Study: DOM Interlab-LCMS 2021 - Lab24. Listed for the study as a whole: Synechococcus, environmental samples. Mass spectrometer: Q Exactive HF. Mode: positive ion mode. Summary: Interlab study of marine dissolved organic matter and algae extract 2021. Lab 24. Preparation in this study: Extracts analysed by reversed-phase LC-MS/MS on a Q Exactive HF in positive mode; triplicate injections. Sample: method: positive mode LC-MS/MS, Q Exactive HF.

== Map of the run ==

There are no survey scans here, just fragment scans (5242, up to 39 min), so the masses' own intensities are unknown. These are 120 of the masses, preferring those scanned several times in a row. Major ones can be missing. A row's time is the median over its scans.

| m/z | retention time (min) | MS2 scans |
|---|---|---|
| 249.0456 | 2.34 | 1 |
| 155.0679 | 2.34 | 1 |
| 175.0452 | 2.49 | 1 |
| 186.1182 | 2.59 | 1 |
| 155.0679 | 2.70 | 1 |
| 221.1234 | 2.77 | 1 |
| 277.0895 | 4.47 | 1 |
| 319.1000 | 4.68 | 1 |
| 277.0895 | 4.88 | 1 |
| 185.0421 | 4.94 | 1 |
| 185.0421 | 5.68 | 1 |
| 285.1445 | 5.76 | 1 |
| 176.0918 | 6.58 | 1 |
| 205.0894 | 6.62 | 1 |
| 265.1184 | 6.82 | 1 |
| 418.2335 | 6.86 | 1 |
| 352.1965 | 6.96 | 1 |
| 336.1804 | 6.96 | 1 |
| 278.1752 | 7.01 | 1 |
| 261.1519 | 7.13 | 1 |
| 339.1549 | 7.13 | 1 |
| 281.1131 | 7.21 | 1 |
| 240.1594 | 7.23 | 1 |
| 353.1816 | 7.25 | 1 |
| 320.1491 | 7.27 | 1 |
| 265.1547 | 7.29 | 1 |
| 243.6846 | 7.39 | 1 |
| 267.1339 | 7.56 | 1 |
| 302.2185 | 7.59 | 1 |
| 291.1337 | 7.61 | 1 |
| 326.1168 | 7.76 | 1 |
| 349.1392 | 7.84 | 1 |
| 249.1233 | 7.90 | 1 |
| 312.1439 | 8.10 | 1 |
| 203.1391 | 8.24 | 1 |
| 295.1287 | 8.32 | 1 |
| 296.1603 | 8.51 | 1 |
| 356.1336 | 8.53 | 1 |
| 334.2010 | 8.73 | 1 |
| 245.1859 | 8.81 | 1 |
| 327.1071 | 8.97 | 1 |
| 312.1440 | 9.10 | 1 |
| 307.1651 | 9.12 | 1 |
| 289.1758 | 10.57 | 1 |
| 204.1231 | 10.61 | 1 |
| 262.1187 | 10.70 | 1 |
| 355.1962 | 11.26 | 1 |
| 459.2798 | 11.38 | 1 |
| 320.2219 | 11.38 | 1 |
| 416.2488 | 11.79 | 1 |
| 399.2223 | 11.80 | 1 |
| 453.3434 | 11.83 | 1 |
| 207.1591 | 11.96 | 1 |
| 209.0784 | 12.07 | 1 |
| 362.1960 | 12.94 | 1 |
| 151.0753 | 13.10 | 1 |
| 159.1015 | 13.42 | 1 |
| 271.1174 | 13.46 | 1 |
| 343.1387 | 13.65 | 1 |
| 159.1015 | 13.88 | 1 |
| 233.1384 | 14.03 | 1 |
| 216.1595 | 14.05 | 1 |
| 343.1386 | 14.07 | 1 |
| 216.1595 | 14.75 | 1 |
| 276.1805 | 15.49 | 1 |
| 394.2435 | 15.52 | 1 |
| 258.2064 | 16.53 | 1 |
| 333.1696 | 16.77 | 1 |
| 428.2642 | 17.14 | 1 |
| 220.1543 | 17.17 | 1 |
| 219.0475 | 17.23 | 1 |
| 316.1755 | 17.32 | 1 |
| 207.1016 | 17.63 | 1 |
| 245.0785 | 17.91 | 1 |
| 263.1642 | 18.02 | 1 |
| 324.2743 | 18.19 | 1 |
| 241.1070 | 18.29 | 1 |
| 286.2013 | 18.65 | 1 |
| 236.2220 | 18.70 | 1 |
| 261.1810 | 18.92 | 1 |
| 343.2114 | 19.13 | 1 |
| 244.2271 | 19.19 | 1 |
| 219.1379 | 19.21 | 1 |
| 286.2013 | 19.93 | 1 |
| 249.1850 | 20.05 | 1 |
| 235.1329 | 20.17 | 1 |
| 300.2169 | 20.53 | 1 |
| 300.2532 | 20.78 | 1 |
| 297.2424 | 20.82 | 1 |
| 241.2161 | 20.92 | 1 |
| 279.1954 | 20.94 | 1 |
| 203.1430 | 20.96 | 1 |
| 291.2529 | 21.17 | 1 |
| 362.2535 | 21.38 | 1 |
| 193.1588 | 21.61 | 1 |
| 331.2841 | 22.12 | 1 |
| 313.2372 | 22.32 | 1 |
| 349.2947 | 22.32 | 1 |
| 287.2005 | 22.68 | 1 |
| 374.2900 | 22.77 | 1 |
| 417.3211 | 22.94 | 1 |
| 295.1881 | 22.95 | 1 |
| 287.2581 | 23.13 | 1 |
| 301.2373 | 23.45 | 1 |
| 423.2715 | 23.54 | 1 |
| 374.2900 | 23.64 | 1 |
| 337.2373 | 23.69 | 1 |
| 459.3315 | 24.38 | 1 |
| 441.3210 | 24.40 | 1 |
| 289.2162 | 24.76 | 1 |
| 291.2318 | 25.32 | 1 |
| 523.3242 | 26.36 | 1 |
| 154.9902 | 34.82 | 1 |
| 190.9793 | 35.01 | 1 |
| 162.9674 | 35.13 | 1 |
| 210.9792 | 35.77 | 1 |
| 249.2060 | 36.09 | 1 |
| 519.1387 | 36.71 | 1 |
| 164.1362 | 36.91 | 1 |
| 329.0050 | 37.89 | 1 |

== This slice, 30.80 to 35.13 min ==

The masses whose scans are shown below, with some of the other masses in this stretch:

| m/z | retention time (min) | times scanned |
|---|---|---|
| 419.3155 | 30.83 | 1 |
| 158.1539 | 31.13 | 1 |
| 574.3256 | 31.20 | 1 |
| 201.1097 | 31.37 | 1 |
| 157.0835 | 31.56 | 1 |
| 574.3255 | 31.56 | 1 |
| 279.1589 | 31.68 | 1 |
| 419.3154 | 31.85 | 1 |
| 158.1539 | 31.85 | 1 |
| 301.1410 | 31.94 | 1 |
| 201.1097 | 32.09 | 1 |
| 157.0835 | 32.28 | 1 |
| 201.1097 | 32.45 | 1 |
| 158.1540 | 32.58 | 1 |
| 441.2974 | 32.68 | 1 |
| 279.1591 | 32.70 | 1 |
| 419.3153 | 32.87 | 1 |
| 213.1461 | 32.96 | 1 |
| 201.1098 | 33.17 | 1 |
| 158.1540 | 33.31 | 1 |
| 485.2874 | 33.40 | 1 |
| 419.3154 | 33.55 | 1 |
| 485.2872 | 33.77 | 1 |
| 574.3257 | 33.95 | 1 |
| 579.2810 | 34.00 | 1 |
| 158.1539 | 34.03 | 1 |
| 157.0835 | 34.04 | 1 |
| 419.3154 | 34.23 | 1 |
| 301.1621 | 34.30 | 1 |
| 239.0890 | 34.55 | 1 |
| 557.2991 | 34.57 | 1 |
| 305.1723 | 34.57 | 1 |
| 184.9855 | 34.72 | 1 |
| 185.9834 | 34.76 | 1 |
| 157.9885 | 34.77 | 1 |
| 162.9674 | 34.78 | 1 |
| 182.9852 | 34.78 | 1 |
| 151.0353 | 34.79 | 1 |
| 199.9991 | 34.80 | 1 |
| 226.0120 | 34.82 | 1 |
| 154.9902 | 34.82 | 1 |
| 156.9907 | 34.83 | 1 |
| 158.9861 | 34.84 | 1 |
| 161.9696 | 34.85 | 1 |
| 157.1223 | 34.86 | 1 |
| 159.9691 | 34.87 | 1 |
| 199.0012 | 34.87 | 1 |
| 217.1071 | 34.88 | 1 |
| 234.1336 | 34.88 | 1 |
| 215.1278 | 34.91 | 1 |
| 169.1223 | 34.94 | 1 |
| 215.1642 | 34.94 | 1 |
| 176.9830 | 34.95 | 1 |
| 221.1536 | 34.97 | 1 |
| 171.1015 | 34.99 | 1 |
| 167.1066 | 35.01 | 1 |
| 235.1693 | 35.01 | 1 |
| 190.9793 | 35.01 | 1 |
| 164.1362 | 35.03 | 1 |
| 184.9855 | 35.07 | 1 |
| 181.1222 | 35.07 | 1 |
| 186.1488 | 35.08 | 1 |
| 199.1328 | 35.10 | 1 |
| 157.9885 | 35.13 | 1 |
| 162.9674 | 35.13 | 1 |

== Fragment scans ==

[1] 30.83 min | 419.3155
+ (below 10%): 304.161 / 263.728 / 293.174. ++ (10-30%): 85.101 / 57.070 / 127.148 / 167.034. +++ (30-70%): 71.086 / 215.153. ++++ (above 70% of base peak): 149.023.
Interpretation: [M+H]+ of C26H42O4; probably Diisononyl phthalate, CC(C)CCCCCCOC(=O)c1ccccc1C(=O)OCCCCCCC(C)C or a near isomer. (p = 0.83). Likely class: Benzene and substituted derivatives.
Possible structures for C26H42O4 [M+H]+ (probability): Diisononyl phthalate, CC(C)CCCCCCOC(=O)c1ccccc1C(=O)OCCCCCCC(C)C (36%); Bis(3,5,5-trimethylhexyl) phthalate, CC(CCOC(=O)c1ccccc1C(=O)OCCC(C)CC(C)(C)C)CC(C)(C)C (8%); something else (56%)
Peak assignments: m/z 293.174 C17H25O4+; m/z 167.034 C8H7O4+; m/z 149.023 C8H5O3+; m/z 127.148 C9H19+; m/z 85.101 C6H13+; m/z 71.086 C5H11+; m/z 57.070 C4H9+

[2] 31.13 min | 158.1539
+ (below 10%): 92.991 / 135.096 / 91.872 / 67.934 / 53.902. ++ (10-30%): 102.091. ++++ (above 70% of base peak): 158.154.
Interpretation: Likely formula C9H19NO ([M+H]+, ion C9H20NO+).

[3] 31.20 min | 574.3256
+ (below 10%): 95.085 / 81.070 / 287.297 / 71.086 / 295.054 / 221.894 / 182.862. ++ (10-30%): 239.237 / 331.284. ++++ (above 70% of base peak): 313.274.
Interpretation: Likely formula C25H48O11S ([M+NH4]+, ion C25H52NO11S+). (p = 0.80). Likely class: Glycerolipids.
Peak assignments: m/z 331.284 C19H39O4+; m/z 313.274 C19H37O3+; m/z 239.237 C16H31O+; m/z 95.085 C7H11+; m/z 81.070 C6H9+; m/z 71.086 C5H11+

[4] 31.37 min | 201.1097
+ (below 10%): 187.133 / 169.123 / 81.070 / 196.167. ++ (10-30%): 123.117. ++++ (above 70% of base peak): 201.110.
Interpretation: Best ion formula, uncertain: C8H18NaO4+. The call may need more than this one scan.

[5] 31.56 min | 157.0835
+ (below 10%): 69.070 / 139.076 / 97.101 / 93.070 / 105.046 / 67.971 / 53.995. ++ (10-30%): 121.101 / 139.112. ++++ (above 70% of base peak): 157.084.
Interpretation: Best ion formula, uncertain: C6H14NaO3+. The call may need more than this one scan.

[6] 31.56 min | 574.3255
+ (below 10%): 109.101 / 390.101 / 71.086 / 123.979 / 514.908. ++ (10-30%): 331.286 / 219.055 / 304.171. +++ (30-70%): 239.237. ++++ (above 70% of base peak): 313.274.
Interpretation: A weak lead: SQMG 16:0, C25H48O11S, [M+NH4]+. (p = 0.55).
Peak assignments: m/z 313.274 C19H37O3+; m/z 239.237 C16H31O+; m/z 109.101 C8H13+; m/z 71.086 C5H11+

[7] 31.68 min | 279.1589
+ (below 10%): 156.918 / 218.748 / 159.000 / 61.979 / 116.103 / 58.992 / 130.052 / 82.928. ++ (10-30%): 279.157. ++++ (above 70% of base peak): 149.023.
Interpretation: Likely formula C16H22O4 ([M+H]+, ion C16H23O4+). (p = 0.82). Likely class: Benzene and substituted derivatives.
Possible structures for C16H22O4 [M+H]+ (probability): Octyl hydrogen phthalate, CCCCCCCCOC(=O)c1ccccc1C(=O)O (15%); Diisobutyl phthalate, CC(C)COC(=O)c1ccccc1C(=O)OCC(C)C (4%); Dibutyl phthalate, CCCCOC(=O)c1ccccc1C(=O)OCCCC (4%); something else (77%)
Peak assignments: m/z 279.157 C16H23O4+ precursor; m/z 149.023 C8H5O3+

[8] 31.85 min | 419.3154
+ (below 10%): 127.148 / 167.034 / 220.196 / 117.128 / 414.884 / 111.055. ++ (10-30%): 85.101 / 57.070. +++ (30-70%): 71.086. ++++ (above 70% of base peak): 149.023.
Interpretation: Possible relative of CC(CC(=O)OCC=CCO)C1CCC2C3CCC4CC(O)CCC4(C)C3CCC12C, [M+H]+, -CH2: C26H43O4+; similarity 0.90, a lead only. Formula candidates: C26H43O4+, score 0.87. If C26H43O4+: fragment formulas: 149.023 C8H5O3+, 85.101 C6H13+, 71.086 C5H11+, 57.070 C4H9+.

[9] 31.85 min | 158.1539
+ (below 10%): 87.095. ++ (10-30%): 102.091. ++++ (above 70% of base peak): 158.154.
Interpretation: Likely formula C9H19NO ([M+H]+, ion C9H20NO+). A better scan would help confirm this. (p = 0.86).
Peak assignments: m/z 158.154 C9H20NO+ precursor; m/z 102.091 C5H12NO+ loss of C4H8

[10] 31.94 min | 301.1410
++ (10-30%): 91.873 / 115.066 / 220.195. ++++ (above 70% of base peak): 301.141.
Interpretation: Composition C16H22NaO4+; not identified further. This ion alone may not settle the call.

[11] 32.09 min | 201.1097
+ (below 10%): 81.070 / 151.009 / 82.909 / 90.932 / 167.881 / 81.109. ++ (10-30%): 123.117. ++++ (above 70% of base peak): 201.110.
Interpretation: Best ion formula, uncertain: C8H18NaO4+. A better scan would help confirm this.

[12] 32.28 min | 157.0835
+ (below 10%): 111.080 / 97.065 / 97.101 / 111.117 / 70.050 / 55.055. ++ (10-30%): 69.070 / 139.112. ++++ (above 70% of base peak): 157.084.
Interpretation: Best ion formula, uncertain: C6H14NaO3+. The call may need more than this one scan.

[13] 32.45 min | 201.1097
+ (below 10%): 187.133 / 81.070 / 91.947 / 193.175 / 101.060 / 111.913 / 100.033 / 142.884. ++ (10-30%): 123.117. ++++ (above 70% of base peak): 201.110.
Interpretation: Best ion formula, uncertain: C8H18NaO4+. A better scan would help confirm this.

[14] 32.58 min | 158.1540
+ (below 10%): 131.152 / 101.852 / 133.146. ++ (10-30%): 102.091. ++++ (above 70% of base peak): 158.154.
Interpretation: Likely formula C9H19NO ([M+H]+, ion C9H20NO+).

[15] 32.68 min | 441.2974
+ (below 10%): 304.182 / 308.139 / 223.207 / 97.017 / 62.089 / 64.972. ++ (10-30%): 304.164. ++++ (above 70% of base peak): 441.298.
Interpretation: Composition C26H42NaO4+; not identified further. This ion alone may not settle the call.

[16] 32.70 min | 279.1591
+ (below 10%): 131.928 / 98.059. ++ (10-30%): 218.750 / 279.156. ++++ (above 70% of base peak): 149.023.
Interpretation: Likely formula C16H22O4 ([M+H]+, ion C16H23O4+). (p = 0.83). Likely class: Benzene and substituted derivatives.
Possible structures for C16H22O4 [M+H]+ (probability): Dibutyl phthalate, CCCCOC(=O)c1ccccc1C(=O)OCCCC (26%); Octyl hydrogen phthalate, CCCCCCCCOC(=O)c1ccccc1C(=O)O (5%); Diisobutyl phthalate, CC(C)COC(=O)c1ccccc1C(=O)OCC(C)C (5%); something else (64%)
Peak assignments: m/z 279.156 C16H23O4+ precursor; m/z 149.023 C8H5O3+

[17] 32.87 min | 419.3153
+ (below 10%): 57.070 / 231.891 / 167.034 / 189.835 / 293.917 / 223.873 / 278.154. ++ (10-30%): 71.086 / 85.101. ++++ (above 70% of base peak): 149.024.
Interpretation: Formula candidates: C26H43O4+, score 0.85. If right, neutral C26H42O4, [M+H]+. If C26H43O4+: assigned product ions: 167.034 C8H7O4+, 149.024 C8H5O3+, 85.101 C6H13+, 71.086 C5H11+, 57.070 C4H9+.

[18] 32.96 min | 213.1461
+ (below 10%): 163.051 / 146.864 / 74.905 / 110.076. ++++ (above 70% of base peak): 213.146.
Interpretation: Composition C10H22NaO3+; not identified further. This ion alone may not settle the call.

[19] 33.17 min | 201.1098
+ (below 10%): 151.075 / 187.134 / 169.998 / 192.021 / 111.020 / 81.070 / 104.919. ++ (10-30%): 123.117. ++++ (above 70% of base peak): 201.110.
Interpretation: Best ion formula, uncertain: C8H18NaO4+. The call may need more than this one scan.

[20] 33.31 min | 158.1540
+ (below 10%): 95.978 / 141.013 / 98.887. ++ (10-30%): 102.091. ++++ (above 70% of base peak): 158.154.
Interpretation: Likely formula C9H19NO ([M+H]+, ion C9H20NO+). (p = 0.90).
Peak assignments: m/z 158.154 C9H20NO+ precursor; m/z 102.091 C5H12NO+ loss of C4H8

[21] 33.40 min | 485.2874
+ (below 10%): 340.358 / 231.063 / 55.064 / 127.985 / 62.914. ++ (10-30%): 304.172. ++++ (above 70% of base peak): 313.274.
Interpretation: A weak lead: LPG 16:0, C22H45O9P, [M+H]+. (p = 0.70).
Peak assignments: m/z 313.274 C19H37O3+; m/z 231.063 C6H16O7P+

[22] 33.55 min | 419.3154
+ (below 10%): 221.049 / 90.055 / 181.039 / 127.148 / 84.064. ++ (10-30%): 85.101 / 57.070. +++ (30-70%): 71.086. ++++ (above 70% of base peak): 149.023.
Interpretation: Formula candidates: C26H43O4+, score 0.85. If C26H43O4+: fragments: 149.023 C8H5O3+, 127.148 C9H19+, 85.101 C6H13+, 71.086 C5H11+, 57.070 C4H9+.

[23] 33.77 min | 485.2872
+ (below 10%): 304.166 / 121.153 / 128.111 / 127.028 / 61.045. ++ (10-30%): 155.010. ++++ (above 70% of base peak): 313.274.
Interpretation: A weak lead: LPG 16:0, C22H45O9P, [M+H]+. (p = 0.51).
Peak assignments: m/z 313.274 C19H37O3+; m/z 155.010 C3H8O5P+

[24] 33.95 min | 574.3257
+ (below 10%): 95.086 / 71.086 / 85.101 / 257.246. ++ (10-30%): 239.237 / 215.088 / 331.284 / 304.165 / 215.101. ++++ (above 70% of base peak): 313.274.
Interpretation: A weak lead: SQMG 16:0, C25H48O11S, [M+NH4]+. (p = 0.55).
Peak assignments: m/z 331.284 C19H39O4+; m/z 313.274 C19H37O3+; m/z 239.237 C16H31O+; m/z 95.086 C7H11+; m/z 85.101 C6H13+; m/z 71.086 C5H11+

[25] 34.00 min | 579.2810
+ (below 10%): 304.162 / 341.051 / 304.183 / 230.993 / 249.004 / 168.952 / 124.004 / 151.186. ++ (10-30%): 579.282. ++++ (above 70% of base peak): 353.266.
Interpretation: Probably SQMG 16:0, C25H48O11S, as [M+Na]+. (p = 0.85).
Peak assignments: m/z 579.282 C25H48NaO11S+ precursor; m/z 353.266 C19H38NaO4+; m/z 341.051 C9H18NaO10S+

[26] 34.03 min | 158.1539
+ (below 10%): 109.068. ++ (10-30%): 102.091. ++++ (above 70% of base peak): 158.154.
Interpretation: Likely formula C9H19NO ([M+H]+, ion C9H20NO+). A better scan would help confirm this. (p = 0.85).
Peak assignments: m/z 158.154 C9H20NO+ precursor; m/z 102.091 C5H12NO+ loss of C4H8

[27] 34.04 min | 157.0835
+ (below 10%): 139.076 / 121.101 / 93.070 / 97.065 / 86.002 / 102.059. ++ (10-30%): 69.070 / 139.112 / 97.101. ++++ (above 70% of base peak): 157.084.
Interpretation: Best ion formula, uncertain: C6H14NaO3+. The call may need more than this one scan.

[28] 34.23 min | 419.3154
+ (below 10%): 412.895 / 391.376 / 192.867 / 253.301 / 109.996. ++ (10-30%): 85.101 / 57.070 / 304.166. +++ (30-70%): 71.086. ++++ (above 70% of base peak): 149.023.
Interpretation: Formula candidates: C26H43O4+, score 0.71. If right, neutral C26H42O4, [M+H]+. If C26H43O4+: assigned product ions: 149.023 C8H5O3+, 85.101 C6H13+, 71.086 C5H11+, 57.070 C4H9+.

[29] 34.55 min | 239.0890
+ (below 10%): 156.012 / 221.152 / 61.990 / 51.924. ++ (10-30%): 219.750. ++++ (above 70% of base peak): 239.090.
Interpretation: Best ion formula, uncertain: C10H16NaO5+. This ion alone may not settle the call.

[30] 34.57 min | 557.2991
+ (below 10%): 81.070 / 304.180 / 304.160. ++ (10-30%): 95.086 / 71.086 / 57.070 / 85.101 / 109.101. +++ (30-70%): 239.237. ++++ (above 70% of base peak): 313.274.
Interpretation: Probably SQMG 16:0, C25H48O11S, as [M+H]+. (p = 0.74).
Peak assignments: m/z 313.274 C19H37O3+; m/z 239.237 C16H31O+; m/z 109.101 C8H13+; m/z 95.086 C7H11+; m/z 85.101 C6H13+; m/z 81.070 C6H9+; m/z 71.086 C5H11+; m/z 57.070 C4H9+

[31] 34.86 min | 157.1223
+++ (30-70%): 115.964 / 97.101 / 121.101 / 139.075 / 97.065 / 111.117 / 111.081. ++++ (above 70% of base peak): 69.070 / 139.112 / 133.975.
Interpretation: Likely formula C9H16O2 ([M+H]+, ion C9H17O2+). (p = 0.93). Likely class: Lactones.
Possible structures for C9H16O2 [M+H]+ (probability): Delta-nonalactone, CCCCC1CCCC(=O)O1 (10%); Allyl hexanoate, C=CCOC(=O)CCCCC (8%); Hept-trans-2-en-1-yl acetate, CCCCC=CCOC(C)=O (6%); 8-ethyloxocan-2-one, CCC1CCCCCC(=O)O1 (6%); -Nonanolactone, CCCCCC1CCC(=O)O1 (5%); something else (65%)
Peak assignments: m/z 139.112 C9H15O+ loss of H2O; m/z 121.101 C9H13+ loss of 2 H2O; m/z 111.117 C8H15+ loss of CH2O2; m/z 111.081 C7H11O+ loss of C2H6O; m/z 97.101 C7H13+ loss of C2H4O2; m/z 97.065 C6H9O+ loss of C3H8O; m/z 69.070 C5H9+ loss of C4H8O2

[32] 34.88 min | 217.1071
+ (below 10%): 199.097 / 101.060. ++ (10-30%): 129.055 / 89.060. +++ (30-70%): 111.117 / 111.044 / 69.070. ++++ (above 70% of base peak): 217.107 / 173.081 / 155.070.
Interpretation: Best ion formula, uncertain: C10H17O5+. (p = 0.82).
Peak assignments: m/z 217.107 C10H17O5+ precursor; m/z 199.097 C10H15O4+ loss of H2O; m/z 173.081 C8H13O4+ loss of C2H4O; m/z 155.070 C8H11O3+ loss of C2H6O2; m/z 129.055 C6H9O3+ loss of C4H8O2; m/z 111.117 C8H15+; m/z 111.044 C6H7O2+; m/z 101.060 C5H9O2+; m/z 89.060 C4H9O2+; m/z 69.070 C5H9+

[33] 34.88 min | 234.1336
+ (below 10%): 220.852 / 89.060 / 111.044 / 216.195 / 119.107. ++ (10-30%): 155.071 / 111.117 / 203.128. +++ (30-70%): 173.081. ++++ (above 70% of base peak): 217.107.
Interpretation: Composition C10H20NO5+; not identified further. (p = 1.00).
Peak assignments: m/z 217.107 C10H17O5+ loss of NH3; m/z 173.081 C8H13O4+ loss of C2H7NO; m/z 155.071 C8H11O3+; m/z 119.107 C6H15O2+; m/z 111.117 C8H15+; m/z 111.044 C6H7O2+; m/z 89.060 C4H9O2+

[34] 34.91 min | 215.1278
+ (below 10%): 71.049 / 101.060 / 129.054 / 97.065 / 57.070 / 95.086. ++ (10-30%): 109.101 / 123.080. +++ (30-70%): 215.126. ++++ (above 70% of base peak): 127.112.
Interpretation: Likely formula C11H18O4 ([M+H]+, ion C11H19O4+). (p = 0.94).
Peak assignments: m/z 215.126 C11H19O4+ precursor; m/z 129.054 C6H9O3+ loss of C5H10O; m/z 127.112 C8H15O+ loss of C3H4O3; m/z 123.080 C8H11O+ loss of C3H8O3; m/z 109.101 C8H13+; m/z 101.060 C5H9O2+; m/z 97.065 C6H9O+; m/z 95.086 C7H11+; m/z 71.049 C4H7O+; m/z 57.070 C4H9+

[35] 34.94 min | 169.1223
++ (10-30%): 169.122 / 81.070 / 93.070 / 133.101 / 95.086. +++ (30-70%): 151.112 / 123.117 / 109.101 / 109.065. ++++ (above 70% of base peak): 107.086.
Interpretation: Composition C10H17O2+; not identified further. (p = 1.00).
Peak assignments: m/z 169.122 C10H17O2+ precursor; m/z 151.112 C10H15O+ loss of H2O; m/z 133.101 C10H13+ loss of 2 H2O; m/z 123.117 C9H15+ loss of CH2O2; m/z 109.101 C8H13+ loss of C2H4O2; m/z 109.065 C7H9O+ loss of C3H8O; m/z 107.086 C8H11+ loss of C2H6O2; m/z 95.086 C7H11+ loss of C3H6O2; m/z 93.070 C7H9+ loss of C3H8O2; m/z 81.070 C6H9+ loss of C4H8O2

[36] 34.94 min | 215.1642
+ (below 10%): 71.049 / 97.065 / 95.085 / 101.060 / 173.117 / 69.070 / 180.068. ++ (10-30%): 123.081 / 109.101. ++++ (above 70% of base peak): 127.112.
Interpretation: Likely formula C12H22O3 ([M+H]+, ion C12H23O3+). (p = 0.91).
Peak assignments: m/z 173.117 C9H17O3+ loss of C3H6; m/z 127.112 C8H15O+ loss of C4H8O2; m/z 109.101 C8H13+; m/z 101.060 C5H9O2+; m/z 97.065 C6H9O+; m/z 95.085 C7H11+; m/z 71.049 C4H7O+; m/z 69.070 C5H9+

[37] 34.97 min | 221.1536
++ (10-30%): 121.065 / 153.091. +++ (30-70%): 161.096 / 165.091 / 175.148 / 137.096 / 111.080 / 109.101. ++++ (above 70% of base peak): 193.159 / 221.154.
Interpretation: Composition C14H21O2+; not identified further. (p = 1.00).
Peak assignments: m/z 221.154 C14H21O2+ precursor; m/z 193.159 C13H21O+ loss of CO; m/z 175.148 C13H19+ loss of CH2O2; m/z 165.091 C10H13O2+ loss of C4H8; m/z 161.096 C11H13O+ loss of C3H8O; m/z 153.091 C9H13O2+ loss of C5H8; m/z 137.096 C9H13O+ loss of C5H8O; m/z 121.065 C8H9O+; m/z 111.080 C7H11O+; m/z 109.101 C8H13+

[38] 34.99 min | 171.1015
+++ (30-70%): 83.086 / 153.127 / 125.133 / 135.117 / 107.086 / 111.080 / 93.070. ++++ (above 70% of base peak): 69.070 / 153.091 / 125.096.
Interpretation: Composition C9H15O3+; not identified further. (p = 1.00).
Peak assignments: m/z 153.091 C9H13O2+ loss of H2O; m/z 125.096 C8H13O+ loss of CH2O2; m/z 111.080 C7H11O+ loss of C2H4O2; m/z 107.086 C8H11+ loss of CH2O2 + H2O; m/z 93.070 C7H9+ loss of C2H6O3; m/z 83.086 C6H11+ loss of C3H4O3; m/z 69.070 C5H9+

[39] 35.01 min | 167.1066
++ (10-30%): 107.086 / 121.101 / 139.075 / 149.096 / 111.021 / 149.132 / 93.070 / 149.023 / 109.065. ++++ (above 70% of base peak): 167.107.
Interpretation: Composition C10H15O2+; not identified further. (p = 1.00).
Peak assignments: m/z 167.107 C10H15O2+ precursor; m/z 149.096 C10H13O+ loss of H2O; m/z 139.075 C8H11O2+ loss of C2H4; m/z 121.101 C9H13+ loss of CH2O2; m/z 109.065 C7H9O+ loss of C3H6O; m/z 107.086 C8H11+ loss of C2H4O2; m/z 93.070 C7H9+ loss of C3H6O2

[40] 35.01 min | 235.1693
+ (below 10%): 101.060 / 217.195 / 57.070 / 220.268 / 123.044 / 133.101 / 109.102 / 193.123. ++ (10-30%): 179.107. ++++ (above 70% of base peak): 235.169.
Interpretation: Likely formula C15H22O2 ([M+H]+, ion C15H23O2+). (p = 0.97).
Possible structures for C15H22O2 [M+H]+ (probability): 3,5-Ditert-butyl-4-hydroxybenzaldehyde, CC(C)(C)c1cc(C=O)cc(C(C)(C)C)c1O (36%); 3,5-Di-tert-butylsalicylaldehyde, CC(C)(C)c1cc(C=O)c(O)c(C(C)(C)C)c1 (7%); something else (57%)
Peak assignments: m/z 235.169 C15H23O2+ precursor; m/z 193.123 C12H17O2+ loss of C3H6; m/z 179.107 C11H15O2+ loss of C4H8; m/z 133.101 C10H13+; m/z 123.044 C7H7O2+; m/z 109.102 C8H13+; m/z 101.060 C5H9O2+; m/z 57.070 C4H9+

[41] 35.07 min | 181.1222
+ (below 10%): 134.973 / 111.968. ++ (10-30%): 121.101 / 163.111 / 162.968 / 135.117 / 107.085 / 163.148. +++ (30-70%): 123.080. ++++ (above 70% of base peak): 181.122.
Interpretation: Composition C11H17O2+; not identified further. (p = 1.00).
Possible structures for C11H16O2 [M+H]+ (probability): Dihydroactinidiolide, CC1(C)CCCC2(C)OC(=O)C=C12 (9%); 4-[(Z)-hex-1-enyl]-2-methyl-2H-furan-5-one, CCCCC=CC1=CC(C)OC1=O (7%); CC1=C(C)C2(C)CC(=O)OC2(C)C1 (7%); 5-(but-3-en-1-yl)-3-propylfuran-2(5H)-one, C=CCCC1C=C(CCC)C(=O)O1 (6%); something else (71%)
Peak assignments: m/z 181.122 C11H17O2+ precursor; m/z 163.111 C11H15O+ loss of H2O; m/z 135.117 C10H15+ loss of CH2O2; m/z 123.080 C8H11O+ loss of C3H6O; m/z 121.101 C9H13+ loss of C2H4O2; m/z 107.085 C8H11+ loss of C3H6O2

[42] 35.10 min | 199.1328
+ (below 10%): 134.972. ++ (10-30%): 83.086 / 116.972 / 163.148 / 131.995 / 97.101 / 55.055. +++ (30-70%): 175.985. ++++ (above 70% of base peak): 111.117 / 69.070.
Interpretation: Composition C11H19O3+; not identified further. (p = 0.99).
Peak assignments: m/z 111.117 C8H15+ loss of C3H4O3; m/z 97.101 C7H13+; m/z 83.086 C6H11+; m/z 69.070 C5H9+; m/z 55.055 C4H7+

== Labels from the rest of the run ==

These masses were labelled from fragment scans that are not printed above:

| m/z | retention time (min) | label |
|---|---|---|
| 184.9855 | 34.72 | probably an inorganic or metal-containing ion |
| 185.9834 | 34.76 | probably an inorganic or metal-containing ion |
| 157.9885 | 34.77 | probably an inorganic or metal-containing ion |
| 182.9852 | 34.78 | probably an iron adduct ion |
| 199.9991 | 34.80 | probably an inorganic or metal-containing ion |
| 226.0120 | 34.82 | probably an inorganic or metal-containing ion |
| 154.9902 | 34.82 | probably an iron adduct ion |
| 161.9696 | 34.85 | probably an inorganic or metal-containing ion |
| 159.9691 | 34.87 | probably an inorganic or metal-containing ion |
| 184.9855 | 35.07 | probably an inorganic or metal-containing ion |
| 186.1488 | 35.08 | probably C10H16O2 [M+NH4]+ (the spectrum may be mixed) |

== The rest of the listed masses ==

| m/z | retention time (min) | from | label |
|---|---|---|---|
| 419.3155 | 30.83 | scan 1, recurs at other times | likely Diisononyl phthalate or an isomer, C26H42O4 [M+H]+, usually a lab contaminant (perhaps background, or a peak's tail) |
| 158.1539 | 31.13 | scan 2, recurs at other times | probably C9H19NO [M+H]+ (perhaps background, or a peak's tail) |
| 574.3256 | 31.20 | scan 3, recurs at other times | probably C25H48O11S [M+NH4]+ (perhaps background, or a peak's tail) |
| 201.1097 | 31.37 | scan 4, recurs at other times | tentatively C8H18NaO4+ (perhaps background, or a peak's tail) |
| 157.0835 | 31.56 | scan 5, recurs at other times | tentatively C6H14NaO3+ (perhaps background, or a peak's tail) |
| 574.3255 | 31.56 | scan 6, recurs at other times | tentatively SQMG 16:0, C25H48O11S [M+NH4]+ (perhaps background, or a peak's tail) |
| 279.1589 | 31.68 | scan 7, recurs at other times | probably C16H22O4 [M+H]+ (perhaps background, or a peak's tail) |
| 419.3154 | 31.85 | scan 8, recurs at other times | unknown (perhaps background, or a peak's tail) |
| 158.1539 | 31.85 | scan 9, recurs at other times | probably C9H19NO [M+H]+ (perhaps background, or a peak's tail) |
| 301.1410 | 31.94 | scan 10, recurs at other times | probably C16H22NaO4+ (perhaps background, or a peak's tail) |
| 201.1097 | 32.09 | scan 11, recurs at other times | tentatively C8H18NaO4+ (perhaps background, or a peak's tail) |
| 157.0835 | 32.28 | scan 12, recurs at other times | tentatively C6H14NaO3+ (perhaps background, or a peak's tail) |
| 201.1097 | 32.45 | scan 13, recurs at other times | tentatively C8H18NaO4+ (perhaps background, or a peak's tail) |
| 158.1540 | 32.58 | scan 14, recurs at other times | probably C9H19NO [M+H]+ (perhaps background, or a peak's tail) |
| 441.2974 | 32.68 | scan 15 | probably C26H42NaO4+ |
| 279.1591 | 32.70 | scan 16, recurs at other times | probably C16H22O4 [M+H]+ (perhaps background, or a peak's tail) |
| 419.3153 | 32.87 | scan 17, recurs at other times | unknown (perhaps background, or a peak's tail) |
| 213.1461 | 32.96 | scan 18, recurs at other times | probably C10H22NaO3+ (perhaps background, or a peak's tail) |
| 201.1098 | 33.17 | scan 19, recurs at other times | tentatively C8H18NaO4+ (perhaps background, or a peak's tail) |
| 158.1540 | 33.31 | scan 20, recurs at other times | probably C9H19NO [M+H]+ (perhaps background, or a peak's tail) |
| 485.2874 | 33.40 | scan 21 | tentatively LPG 16:0, C22H45O9P [M+H]+ |
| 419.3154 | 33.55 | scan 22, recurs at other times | unknown (perhaps background, or a peak's tail) |
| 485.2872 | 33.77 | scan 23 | tentatively LPG 16:0, C22H45O9P [M+H]+ |
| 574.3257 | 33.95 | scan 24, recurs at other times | tentatively SQMG 16:0, C25H48O11S [M+NH4]+ (perhaps background, or a peak's tail) |
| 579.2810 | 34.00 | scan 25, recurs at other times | likely SQMG 16:0, C25H48O11S [M+Na]+ (perhaps background, or a peak's tail) |
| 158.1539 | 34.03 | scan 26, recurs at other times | probably C9H19NO [M+H]+ (perhaps background, or a peak's tail) |
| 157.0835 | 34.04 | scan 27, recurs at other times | tentatively C6H14NaO3+ (perhaps background, or a peak's tail) |
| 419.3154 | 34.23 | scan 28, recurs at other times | unknown (perhaps background, or a peak's tail) |
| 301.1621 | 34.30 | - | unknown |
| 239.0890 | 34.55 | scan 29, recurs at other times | tentatively C10H16NaO5+ (perhaps background, or a peak's tail) |
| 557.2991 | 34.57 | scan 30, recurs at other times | likely SQMG 16:0, C25H48O11S [M+H]+ (perhaps background, or a peak's tail) |
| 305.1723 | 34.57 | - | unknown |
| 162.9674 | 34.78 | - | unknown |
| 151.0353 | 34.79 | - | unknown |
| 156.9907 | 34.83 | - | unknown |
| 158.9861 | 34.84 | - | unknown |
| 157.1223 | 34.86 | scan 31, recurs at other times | probably C9H16O2 [M+H]+ (perhaps background, or a peak's tail) |
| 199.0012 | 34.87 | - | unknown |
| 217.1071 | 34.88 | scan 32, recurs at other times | tentatively C10H17O5+ (perhaps background, or a peak's tail) |
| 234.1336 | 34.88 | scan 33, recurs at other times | C10H20NO5+ (perhaps background, or a peak's tail) |
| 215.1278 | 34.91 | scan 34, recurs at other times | probably C11H18O4 [M+H]+ (perhaps background, or a peak's tail) |
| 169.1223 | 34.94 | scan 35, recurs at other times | C10H17O2+ (perhaps background, or a peak's tail) |
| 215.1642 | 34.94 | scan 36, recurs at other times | probably C12H22O3 [M+H]+ (perhaps background, or a peak's tail) |
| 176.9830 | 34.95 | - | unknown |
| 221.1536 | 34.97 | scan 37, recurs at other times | C14H21O2+ (perhaps background, or a peak's tail) |
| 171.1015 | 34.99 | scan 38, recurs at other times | C9H15O3+ (perhaps background, or a peak's tail) |
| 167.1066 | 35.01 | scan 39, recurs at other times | C10H15O2+ (perhaps background, or a peak's tail) |
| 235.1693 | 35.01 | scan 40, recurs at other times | probably C15H22O2 [M+H]+ (perhaps background, or a peak's tail) |
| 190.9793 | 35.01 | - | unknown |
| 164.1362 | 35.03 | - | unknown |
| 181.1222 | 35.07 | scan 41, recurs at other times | C11H17O2+ (perhaps background, or a peak's tail) |
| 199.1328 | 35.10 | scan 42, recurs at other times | C11H19O3+ (perhaps background, or a peak's tail) |
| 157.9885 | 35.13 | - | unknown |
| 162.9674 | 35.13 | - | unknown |